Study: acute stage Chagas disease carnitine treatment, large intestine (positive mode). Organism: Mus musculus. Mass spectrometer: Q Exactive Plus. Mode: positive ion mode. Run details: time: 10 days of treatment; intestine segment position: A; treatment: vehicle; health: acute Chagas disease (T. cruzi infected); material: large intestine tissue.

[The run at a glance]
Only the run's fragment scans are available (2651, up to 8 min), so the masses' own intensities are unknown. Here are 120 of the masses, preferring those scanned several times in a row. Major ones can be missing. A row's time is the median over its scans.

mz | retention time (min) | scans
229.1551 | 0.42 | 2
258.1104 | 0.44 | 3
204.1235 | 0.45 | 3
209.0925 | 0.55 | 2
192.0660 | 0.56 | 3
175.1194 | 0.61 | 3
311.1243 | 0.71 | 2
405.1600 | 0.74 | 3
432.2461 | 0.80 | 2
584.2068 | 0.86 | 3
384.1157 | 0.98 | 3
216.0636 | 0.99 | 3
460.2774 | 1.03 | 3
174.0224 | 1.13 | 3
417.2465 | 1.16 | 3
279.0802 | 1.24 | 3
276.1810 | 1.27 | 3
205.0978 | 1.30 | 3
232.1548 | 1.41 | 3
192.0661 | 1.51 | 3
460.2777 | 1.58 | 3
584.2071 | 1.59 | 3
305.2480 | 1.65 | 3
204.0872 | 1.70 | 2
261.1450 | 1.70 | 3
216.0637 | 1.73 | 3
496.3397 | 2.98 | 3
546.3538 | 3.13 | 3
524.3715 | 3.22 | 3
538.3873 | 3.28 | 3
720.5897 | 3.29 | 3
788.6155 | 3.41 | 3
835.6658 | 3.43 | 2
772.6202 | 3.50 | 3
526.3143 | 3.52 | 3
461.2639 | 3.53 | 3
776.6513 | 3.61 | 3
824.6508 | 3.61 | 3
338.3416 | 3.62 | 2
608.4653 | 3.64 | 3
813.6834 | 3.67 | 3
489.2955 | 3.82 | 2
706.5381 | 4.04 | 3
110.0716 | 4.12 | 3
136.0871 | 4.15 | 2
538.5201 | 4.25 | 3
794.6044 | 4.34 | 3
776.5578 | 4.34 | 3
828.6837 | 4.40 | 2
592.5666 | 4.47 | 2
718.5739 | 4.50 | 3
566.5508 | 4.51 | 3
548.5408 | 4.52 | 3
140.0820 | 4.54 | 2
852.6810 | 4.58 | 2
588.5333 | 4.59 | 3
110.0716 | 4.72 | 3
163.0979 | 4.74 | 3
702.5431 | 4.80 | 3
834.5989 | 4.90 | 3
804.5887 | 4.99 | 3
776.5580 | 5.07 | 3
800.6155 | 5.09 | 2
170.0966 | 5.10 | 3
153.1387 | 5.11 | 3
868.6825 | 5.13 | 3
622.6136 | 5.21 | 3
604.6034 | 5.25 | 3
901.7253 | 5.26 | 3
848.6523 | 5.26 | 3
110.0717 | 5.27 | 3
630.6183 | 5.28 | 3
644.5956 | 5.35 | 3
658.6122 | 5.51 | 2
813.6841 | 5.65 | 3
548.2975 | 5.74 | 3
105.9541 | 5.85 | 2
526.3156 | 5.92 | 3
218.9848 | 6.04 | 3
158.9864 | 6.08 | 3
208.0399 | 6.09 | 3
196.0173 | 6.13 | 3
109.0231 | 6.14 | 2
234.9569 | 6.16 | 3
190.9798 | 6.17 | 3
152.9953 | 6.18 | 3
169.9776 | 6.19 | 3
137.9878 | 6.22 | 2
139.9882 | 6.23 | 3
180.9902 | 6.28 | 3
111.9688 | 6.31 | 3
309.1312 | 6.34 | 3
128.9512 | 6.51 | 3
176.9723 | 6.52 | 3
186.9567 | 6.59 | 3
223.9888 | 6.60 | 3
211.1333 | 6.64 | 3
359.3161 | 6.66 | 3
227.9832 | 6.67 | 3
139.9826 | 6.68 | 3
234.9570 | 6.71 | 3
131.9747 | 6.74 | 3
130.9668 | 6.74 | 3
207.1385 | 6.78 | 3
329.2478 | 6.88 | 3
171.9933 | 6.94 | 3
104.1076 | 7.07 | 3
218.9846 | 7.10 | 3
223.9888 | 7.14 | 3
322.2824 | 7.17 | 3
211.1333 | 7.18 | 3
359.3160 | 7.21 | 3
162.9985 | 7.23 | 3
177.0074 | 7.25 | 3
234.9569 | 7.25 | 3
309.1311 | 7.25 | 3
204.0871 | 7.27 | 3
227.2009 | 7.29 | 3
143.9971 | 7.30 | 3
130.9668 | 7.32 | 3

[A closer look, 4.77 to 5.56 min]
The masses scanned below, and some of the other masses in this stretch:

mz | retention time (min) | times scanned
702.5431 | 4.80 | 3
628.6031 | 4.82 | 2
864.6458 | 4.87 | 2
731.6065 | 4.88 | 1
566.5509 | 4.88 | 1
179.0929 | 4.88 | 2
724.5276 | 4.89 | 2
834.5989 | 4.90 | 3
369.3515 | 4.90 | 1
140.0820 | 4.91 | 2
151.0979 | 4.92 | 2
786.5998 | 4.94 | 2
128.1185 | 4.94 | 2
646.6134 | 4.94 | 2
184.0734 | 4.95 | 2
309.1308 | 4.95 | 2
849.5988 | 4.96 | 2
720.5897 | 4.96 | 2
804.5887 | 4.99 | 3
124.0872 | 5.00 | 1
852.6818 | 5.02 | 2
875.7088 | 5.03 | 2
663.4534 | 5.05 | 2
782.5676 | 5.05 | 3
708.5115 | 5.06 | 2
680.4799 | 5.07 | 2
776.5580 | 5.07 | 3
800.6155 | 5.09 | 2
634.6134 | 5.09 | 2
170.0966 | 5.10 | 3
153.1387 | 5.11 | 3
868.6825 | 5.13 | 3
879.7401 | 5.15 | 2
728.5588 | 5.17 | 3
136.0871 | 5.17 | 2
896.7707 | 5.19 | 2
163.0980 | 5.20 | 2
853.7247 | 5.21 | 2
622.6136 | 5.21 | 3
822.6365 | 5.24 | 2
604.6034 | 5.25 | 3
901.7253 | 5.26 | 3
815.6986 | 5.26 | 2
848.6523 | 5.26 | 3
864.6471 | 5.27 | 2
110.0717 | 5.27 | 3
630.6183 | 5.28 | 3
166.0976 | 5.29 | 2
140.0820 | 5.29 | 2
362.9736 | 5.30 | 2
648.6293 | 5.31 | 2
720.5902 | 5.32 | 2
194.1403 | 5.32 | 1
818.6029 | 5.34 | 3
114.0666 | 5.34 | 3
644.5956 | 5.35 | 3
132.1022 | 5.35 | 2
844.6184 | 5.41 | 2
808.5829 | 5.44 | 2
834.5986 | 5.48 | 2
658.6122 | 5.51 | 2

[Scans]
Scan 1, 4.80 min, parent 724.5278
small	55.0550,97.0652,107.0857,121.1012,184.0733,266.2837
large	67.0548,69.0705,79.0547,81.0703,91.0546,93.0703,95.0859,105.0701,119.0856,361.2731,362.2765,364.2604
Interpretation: Ion formula C41H75NO7P+; adduct and structure open.
Annotated peaks: 55.0550 C4H7+; 67.0548 C5H7+; 69.0705 C5H9+; 79.0547 C6H7+; 81.0703 C6H9+; 91.0546 C7H7+; 93.0703 C7H9+; 95.0859 C7H11+; 97.0652 C6H9O+; 105.0701 C8H9+; 107.0857 C8H11+; 119.0856 C9H11+; 121.1012 C9H13+; 184.0733 C5H15NO4P+; 266.2837 C18H36N+; 361.2731 C23H37O3+; 364.2604 C18H39NO4P+

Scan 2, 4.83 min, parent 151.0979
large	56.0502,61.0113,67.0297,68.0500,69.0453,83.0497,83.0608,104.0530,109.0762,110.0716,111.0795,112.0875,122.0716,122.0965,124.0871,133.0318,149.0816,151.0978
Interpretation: Ion formula C7H11N4+; adduct and structure open.
Annotated peaks: 56.0502 C3H6N+ (C4H5N3 lost); 67.0297 C3H3N2+ (C4H8N2 lost); 68.0500 C4H6N+ (C3H5N3 lost); 69.0453 C3H5N2+ (C4H6N2 lost); 83.0608 C4H7N2+ (C3H4N2 lost); 109.0762 C6H9N2+ (CH2N2 lost); 110.0716 C5H8N3+ (C2H3N lost); 112.0875 C5H10N3+ (C2HN lost); 122.0716 C6H8N3+ (CH3N lost); 124.0871 C6H10N3+ (HCN lost); 151.0978 precursor

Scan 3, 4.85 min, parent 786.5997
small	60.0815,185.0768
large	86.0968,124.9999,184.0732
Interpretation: [M+H]+ of PC 36:2, C44H84NO8P (rule-based lipid annotation). Sum composition; the individual chains are not resolved.
Annotated peaks: 60.0815 C3H10N+; 86.0968 C5H12N+; 124.9999 C2H6O4P+; 184.0732 C5H15NO4P+

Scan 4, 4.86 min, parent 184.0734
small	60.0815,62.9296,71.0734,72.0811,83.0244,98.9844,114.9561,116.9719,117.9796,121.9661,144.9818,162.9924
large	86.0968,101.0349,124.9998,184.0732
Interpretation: Ion formula C5H15NO4P+; adduct and structure open. Possibly formed in the source.
Annotated peaks: 60.0815 C3H10N+ (C2H5O4P lost); 72.0811 C4H10N+ (CH5O4P lost); 86.0968 C5H12N+ (H3PO4 lost); 98.9844 H4O4P+ (C5H11N lost); 124.9998 C2H6O4P+ (C3H9N lost); 184.0732 precursor

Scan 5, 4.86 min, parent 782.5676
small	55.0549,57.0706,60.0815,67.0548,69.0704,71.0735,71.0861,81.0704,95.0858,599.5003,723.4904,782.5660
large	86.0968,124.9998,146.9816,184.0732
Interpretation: Ion formula C42H82NNaO8P+; adduct and structure open. Likely class: Glycerophospholipids.
Annotated peaks: 55.0549 C4H7+; 57.0706 C4H9+; 60.0815 C3H10N+; 67.0548 C5H7+; 69.0704 C5H9+; 71.0861 C5H11+; 81.0704 C6H9+; 86.0968 C5H12N+; 95.0858 C7H11+; 146.9816 C2H5NaO4P+; 599.5003 C37H68NaO4+ (C5H14NO4P lost); 782.5660 precursor

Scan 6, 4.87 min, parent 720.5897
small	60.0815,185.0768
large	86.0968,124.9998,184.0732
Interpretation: Level 3: PC O-32:0 | C40H82NO7P | [M+H]+.
Annotated peaks: 60.0815 C3H10N+; 86.0968 C5H12N+; 124.9998 C2H6O4P+; 184.0732 C5H15NO4P+

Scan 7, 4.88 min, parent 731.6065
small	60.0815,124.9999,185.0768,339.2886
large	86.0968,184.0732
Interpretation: Fragments are those of a sphingomyelin. Mass fits SM 36:1;O2, C41H83N2O6P, as [M+H]+.
Annotated peaks: 60.0815 C3H10N+; 86.0968 C5H12N+; 124.9999 C2H6O4P+; 184.0732 C5H15NO4P+; 339.2886 C21H39O3+

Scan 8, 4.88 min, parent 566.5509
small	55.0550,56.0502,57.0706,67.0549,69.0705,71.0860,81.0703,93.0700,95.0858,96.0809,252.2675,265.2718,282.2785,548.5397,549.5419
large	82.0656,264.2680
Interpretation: Lipid: Cer 18:1;O2/18:0 (C36H71NO3, [M+H]+).
Annotated peaks: 55.0550 C4H7+; 56.0502 C3H6N+; 57.0706 C4H9+; 67.0549 C5H7+; 69.0705 C5H9+; 71.0860 C5H11+; 81.0703 C6H9+; 82.0656 C5H8N+; 93.0700 C7H9+; 95.0858 C7H11+; 96.0809 C6H10N+; 264.2680 C18H34N+; 282.2785 C18H36NO+; 548.5397 C36H70NO2+ (H2O lost)

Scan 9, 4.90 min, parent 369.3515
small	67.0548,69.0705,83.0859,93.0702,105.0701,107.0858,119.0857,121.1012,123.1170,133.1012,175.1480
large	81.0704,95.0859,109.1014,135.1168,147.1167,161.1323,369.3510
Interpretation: Ion formula C27H45+; adduct and structure open.
Annotated peaks: 67.0548 C5H7+; 69.0705 C5H9+; 81.0704 C6H9+; 83.0859 C6H11+; 93.0702 C7H9+; 95.0859 C7H11+; 105.0701 C8H9+; 107.0858 C8H11+; 109.1014 C8H13+; 119.0857 C9H11+; 121.1012 C9H13+; 123.1170 C9H15+; 133.1012 C10H13+; 135.1168 C10H15+; 147.1167 C11H15+; 161.1323 C12H17+; 175.1480 C13H19+ (C14H26 lost); 369.3510 precursor

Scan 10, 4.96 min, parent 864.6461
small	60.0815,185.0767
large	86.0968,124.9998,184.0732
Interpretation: Level 3: PC 42:5 | C50H90NO8P | [M+H]+. Sum composition; the individual chains are not resolved.
Annotated peaks: 60.0815 C3H10N+; 86.0968 C5H12N+; 124.9998 C2H6O4P+; 184.0732 C5H15NO4P+

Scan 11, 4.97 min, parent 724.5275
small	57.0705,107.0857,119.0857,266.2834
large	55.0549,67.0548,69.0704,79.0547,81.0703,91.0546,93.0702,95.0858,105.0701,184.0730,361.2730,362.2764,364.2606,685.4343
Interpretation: Ion formula C41H75NO7P+; adduct and structure open.
Annotated peaks: 55.0549 C4H7+; 57.0705 C4H9+; 67.0548 C5H7+; 69.0704 C5H9+; 79.0547 C6H7+; 81.0703 C6H9+; 91.0546 C7H7+; 93.0702 C7H9+; 95.0858 C7H11+; 105.0701 C8H9+; 107.0857 C8H11+; 119.0857 C9H11+; 184.0730 C5H15NO4P+; 266.2834 C18H36N+; 361.2730 C23H37O3+; 364.2606 C18H39NO4P+

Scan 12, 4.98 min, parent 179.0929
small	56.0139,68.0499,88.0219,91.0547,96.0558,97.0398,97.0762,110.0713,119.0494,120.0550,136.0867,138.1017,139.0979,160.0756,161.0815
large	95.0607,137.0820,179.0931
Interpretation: Ion formula C8H11N4O+; adduct and structure open.
Annotated peaks: 56.0139 C2H2NO+ (C6H9N3 lost); 68.0499 C4H6N+ (C4H5N3O lost); 95.0607 C5H7N2+ (C3H4N2O lost); 96.0558 C4H6N3+ (C4H5NO lost); 97.0398 C4H5N2O+ (C4H6N2 lost); 97.0762 C5H9N2+ (C3H2N2O lost); 110.0713 C5H8N3+ (C3H3NO lost); 120.0550 C6H6N3+ (C2H5NO lost); 136.0867 C7H10N3+ (HNCO lost); 137.0820 C6H9N4+ (C2H2O lost); 160.0756 C8H8N4+•; 179.0931 precursor

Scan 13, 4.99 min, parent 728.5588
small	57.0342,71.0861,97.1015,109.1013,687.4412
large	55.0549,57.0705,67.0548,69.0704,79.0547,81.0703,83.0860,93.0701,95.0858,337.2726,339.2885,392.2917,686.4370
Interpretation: Ion formula C41H79NO7P+; adduct and structure open. Likely class: Glycerophospholipids.
Annotated peaks: 55.0549 C4H7+; 57.0342 C3H5O+; 57.0705 C4H9+; 67.0548 C5H7+; 69.0704 C5H9+; 71.0861 C5H11+; 79.0547 C6H7+; 81.0703 C6H9+; 83.0860 C6H11+; 93.0701 C7H9+; 95.0858 C7H11+; 97.1015 C7H13+; 109.1013 C8H13+; 337.2726 C21H37O3+; 339.2885 C21H39O3+; 392.2917 C20H43NO4P+

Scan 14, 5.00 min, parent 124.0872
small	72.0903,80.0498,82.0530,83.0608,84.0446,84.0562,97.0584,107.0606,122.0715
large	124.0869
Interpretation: Ion formula C6H10N3+; adduct and structure open.
Annotated peaks: 80.0498 C5H6N+ (CH4N2 lost); 83.0608 C4H7N2+ (C2H3N lost); 107.0606 C6H7N2+ (NH3 lost); 124.0869 precursor

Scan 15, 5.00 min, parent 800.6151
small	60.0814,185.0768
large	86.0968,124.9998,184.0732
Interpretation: Ion formula C45H87NO8P+; adduct and structure open. Likely class: Glycerophospholipids.
Annotated peaks: 60.0814 C3H10N+; 86.0968 C5H12N+; 124.9998 C2H6O4P+; 184.0732 C5H15NO4P+

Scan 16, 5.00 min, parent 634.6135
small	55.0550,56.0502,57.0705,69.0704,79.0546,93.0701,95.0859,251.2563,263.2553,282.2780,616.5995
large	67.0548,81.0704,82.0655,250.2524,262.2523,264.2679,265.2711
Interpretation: Level 3: Cer 41:2;O2 | C41H79NO3 | [M+H]+.
Annotated peaks: 55.0550 C4H7+; 56.0502 C3H6N+; 57.0705 C4H9+; 67.0548 C5H7+; 69.0704 C5H9+; 79.0546 C6H7+; 81.0704 C6H9+; 82.0655 C5H8N+; 93.0701 C7H9+; 95.0859 C7H11+; 250.2524 C17H32N+; 262.2523 C18H32N+; 264.2679 C18H34N+

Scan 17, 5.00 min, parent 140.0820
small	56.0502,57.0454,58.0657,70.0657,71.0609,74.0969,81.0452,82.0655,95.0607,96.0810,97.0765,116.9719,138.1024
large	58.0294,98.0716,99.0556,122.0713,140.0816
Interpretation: Ion C6H10N3O+, likely [M+H]+ of C6H9N3O; structure open.
Annotated peaks: 56.0502 C3H6N+ (C3H4N2O lost); 57.0454 C2H5N2+ (C4H5NO lost); 58.0294 C2H4NO+ (C4H6N2 lost); 58.0657 C3H8N+ (C3H2N2O lost); 70.0657 C4H8N+ (C2H2N2O lost); 71.0609 C3H7N2+ (C3H3NO lost); 81.0452 C4H5N2+ (C2H5NO lost); 82.0655 C5H8N+ (CH2N2O lost); 95.0607 C5H7N2+ (CH3NO lost); 97.0765 C5H9N2+ (HNCO lost); 98.0716 C4H8N3+ (C2H2O lost); 99.0556 C4H7N2O+ (C2H3N lost); 122.0713 C6H8N3+ (H2O lost); 140.0816 precursor

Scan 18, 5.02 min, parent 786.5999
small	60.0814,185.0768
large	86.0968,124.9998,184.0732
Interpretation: Fragments are those of a phosphatidylcholine. Mass fits PC 36:2, C44H84NO8P, as [M+H]+.
Annotated peaks: 60.0814 C3H10N+; 86.0968 C5H12N+; 124.9998 C2H6O4P+; 184.0732 C5H15NO4P+

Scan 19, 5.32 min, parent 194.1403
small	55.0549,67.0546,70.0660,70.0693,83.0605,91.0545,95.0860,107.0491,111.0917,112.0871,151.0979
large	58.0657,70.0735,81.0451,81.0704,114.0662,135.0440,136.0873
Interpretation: Ion C9H16N5+, likely [M+H]+ of C9H15N5; structure open.
Annotated peaks: 55.0549 C4H7+ (C5H9N5 lost); 58.0657 C3H8N+ (C6H8N4 lost); 67.0546 C5H7+ (C4H9N5 lost); 70.0660 C4H8N+ (C5H8N4 lost); 81.0451 C4H5N2+ (C5H11N3 lost); 81.0704 C6H9+ (C3H7N5 lost); 83.0605 C4H7N2+ (C5H9N3 lost); 111.0917 C6H11N2+ (C3H5N3 lost); 112.0871 C5H10N3+ (C4H6N2 lost); 136.0873 C7H10N3+ (C2H6N2 lost); 151.0979 C7H11N4+ (C2H5N lost)
Chance of each structure for C9H15N5 [M+H]+: Alvameline, CCn1nnc(C2=CCCN(C)C2)n1, p=0.29; something else, p=0.71

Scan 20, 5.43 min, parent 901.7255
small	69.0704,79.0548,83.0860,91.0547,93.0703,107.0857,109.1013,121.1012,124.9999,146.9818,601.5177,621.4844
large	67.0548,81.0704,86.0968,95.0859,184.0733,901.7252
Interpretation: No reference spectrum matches. Formula: undetermined. Low-mass fragments fit 121.1012 C9H13+, 109.1013 C8H13+, 107.0857 C8H11+, 95.0859 C7H11+, 93.0703 C7H9+, 91.0547 C7H7+, 86.0968 C5H12N+, 83.0860 C6H11+, 81.0704 C6H9+, 79.0548 C6H7+, 69.0704 C5H9+, 67.0548 C5H7+.

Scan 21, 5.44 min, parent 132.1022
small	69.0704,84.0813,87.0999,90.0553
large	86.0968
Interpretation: Tentatively Leucine, CC(C)CC(N)C(=O)O or a related isomer (C6H13NO2, [M+H]+).
Annotated peaks: 69.0704 C5H9+ (CH5NO2 lost); 84.0813 C5H10N+ (CH4O2 lost); 86.0968 C5H12N+ (CH2O2 lost); 90.0553 C3H8NO2+ (C3H6 lost)

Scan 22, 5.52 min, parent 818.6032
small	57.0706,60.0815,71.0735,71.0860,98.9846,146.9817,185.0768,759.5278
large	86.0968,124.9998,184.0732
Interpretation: Ion C48H85NO7P+, likely [M+H]+ of C48H84NO7P; structure open.
Annotated peaks: 57.0706 C4H9+; 60.0815 C3H10N+; 71.0860 C5H11+; 86.0968 C5H12N+; 98.9846 H4O4P+; 124.9998 C2H6O4P+; 184.0732 C5H15NO4P+

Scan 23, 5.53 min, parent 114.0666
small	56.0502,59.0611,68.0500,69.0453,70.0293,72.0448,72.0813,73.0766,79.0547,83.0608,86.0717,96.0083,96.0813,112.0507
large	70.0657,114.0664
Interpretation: Ion formula C4H8N3O+; adduct and structure open.

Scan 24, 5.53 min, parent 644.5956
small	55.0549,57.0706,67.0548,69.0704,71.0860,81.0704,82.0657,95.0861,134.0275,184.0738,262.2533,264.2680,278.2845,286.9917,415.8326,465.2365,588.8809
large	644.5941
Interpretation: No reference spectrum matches. Formula: undetermined. Low-mass fragments fit 95.0861 C7H11+, 82.0657 C5H8N+, 81.0704 C6H9+, 71.0860 C5H11+, 69.0704 C5H9+, 67.0548 C5H7+, 57.0706 C4H9+, 55.0549 C4H7+.

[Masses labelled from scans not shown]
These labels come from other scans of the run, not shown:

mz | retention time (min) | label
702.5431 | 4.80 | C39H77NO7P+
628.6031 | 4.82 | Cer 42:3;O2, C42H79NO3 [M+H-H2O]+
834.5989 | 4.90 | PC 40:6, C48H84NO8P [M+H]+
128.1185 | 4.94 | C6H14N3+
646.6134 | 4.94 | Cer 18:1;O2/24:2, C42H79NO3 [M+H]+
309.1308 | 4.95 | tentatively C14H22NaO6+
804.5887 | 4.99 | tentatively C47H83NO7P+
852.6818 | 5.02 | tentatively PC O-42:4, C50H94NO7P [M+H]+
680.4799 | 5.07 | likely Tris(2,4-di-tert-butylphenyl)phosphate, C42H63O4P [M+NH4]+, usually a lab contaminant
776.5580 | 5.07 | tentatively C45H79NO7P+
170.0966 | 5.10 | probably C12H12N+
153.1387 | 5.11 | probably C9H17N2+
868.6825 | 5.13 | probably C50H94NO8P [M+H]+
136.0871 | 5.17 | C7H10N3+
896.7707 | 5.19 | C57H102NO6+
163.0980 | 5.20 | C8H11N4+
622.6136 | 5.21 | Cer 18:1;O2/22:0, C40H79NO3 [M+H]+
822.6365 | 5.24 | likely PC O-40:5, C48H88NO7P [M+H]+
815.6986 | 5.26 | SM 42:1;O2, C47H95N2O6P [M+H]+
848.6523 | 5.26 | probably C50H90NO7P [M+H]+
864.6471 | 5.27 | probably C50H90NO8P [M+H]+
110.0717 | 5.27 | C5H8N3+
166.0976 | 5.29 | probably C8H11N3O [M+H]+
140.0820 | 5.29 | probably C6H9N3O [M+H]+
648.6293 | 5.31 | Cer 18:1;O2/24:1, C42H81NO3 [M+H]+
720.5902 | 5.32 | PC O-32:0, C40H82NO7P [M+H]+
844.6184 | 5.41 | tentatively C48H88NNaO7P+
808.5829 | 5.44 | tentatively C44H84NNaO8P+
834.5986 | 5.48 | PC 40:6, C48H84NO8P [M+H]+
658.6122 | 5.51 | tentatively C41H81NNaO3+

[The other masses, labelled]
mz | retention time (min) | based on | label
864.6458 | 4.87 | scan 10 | PC 42:5, C50H90NO8P [M+H]+
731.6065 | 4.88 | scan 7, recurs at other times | SM 36:1;O2, C41H83N2O6P [M+H]+ (perhaps background, or a peak's tail)
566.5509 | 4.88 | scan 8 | Cer 18:1;O2/18:0, C36H71NO3 [M+H]+
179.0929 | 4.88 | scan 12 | C8H11N4O+
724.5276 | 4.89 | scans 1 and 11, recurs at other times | C41H75NO7P+ (perhaps background, or a peak's tail)
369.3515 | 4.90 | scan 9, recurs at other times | C27H45+ (perhaps background, or a peak's tail)
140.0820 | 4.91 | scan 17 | probably C6H9N3O [M+H]+
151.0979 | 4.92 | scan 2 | C7H11N4+
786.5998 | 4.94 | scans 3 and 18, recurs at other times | PC 36:2, C44H84NO8P [M+H]+ (perhaps background, or a peak's tail)
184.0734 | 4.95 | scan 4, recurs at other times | C5H15NO4P+ (perhaps background, or a peak's tail)
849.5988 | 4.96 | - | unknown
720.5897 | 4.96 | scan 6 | PC O-32:0, C40H82NO7P [M+H]+
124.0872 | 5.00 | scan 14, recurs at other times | C6H10N3+ (perhaps background, or a peak's tail)
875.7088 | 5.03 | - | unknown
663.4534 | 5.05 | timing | probably [M+H]+ of the molecule that gives 680.4799 (likely Tris(2,4-di-tert-butylphenyl)phosphate), usually a lab contaminant
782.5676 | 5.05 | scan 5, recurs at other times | C42H82NNaO8P+ (perhaps background, or a peak's tail)
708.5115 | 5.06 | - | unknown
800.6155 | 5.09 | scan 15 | C45H87NO8P+
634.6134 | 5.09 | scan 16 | Cer 41:2;O2, C41H79NO3 [M+H]+
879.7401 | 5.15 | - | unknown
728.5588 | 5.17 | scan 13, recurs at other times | C41H79NO7P+ (perhaps background, or a peak's tail)
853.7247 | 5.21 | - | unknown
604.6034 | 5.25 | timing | probably [M+H-H2O]+ of the molecule that gives 622.6136 (Cer 18:1;O2/22:0)
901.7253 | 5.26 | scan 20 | unknown
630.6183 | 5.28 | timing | probably [M+H-H2O]+ of the molecule that gives 648.6293 (Cer 18:1;O2/24:1)
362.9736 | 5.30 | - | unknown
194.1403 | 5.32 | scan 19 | probably C9H15N5 [M+H]+
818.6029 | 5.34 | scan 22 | probably C48H84NO7P [M+H]+
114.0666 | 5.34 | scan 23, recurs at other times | probably C4H8N3O+ (perhaps background, or a peak's tail)
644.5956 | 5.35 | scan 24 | unknown
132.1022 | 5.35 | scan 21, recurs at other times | tentatively Leucine or an isomer, C6H13NO2 [M+H]+ (perhaps background, or a peak's tail)

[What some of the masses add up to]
- At 5.07 min, 2 masses probably come from one molecule, likely Tris(2,4-di-tert-butylphenyl)phosphate (C42H63O4P), usually a lab contaminant: 680.4799 [M+NH4]+ and 663.4534 [M+H]+.
- At 5.21 min, 2 masses probably come from one molecule, Cer 18:1;O2/22:0 (C40H79NO3): 622.6136 [M+H]+ and 604.6034 [M+H-H2O]+.
- At 5.31 min, 2 masses probably come from one molecule, Cer 18:1;O2/24:1 (C42H81NO3): 648.6293 [M+H]+ and 630.6183 [M+H-H2O]+.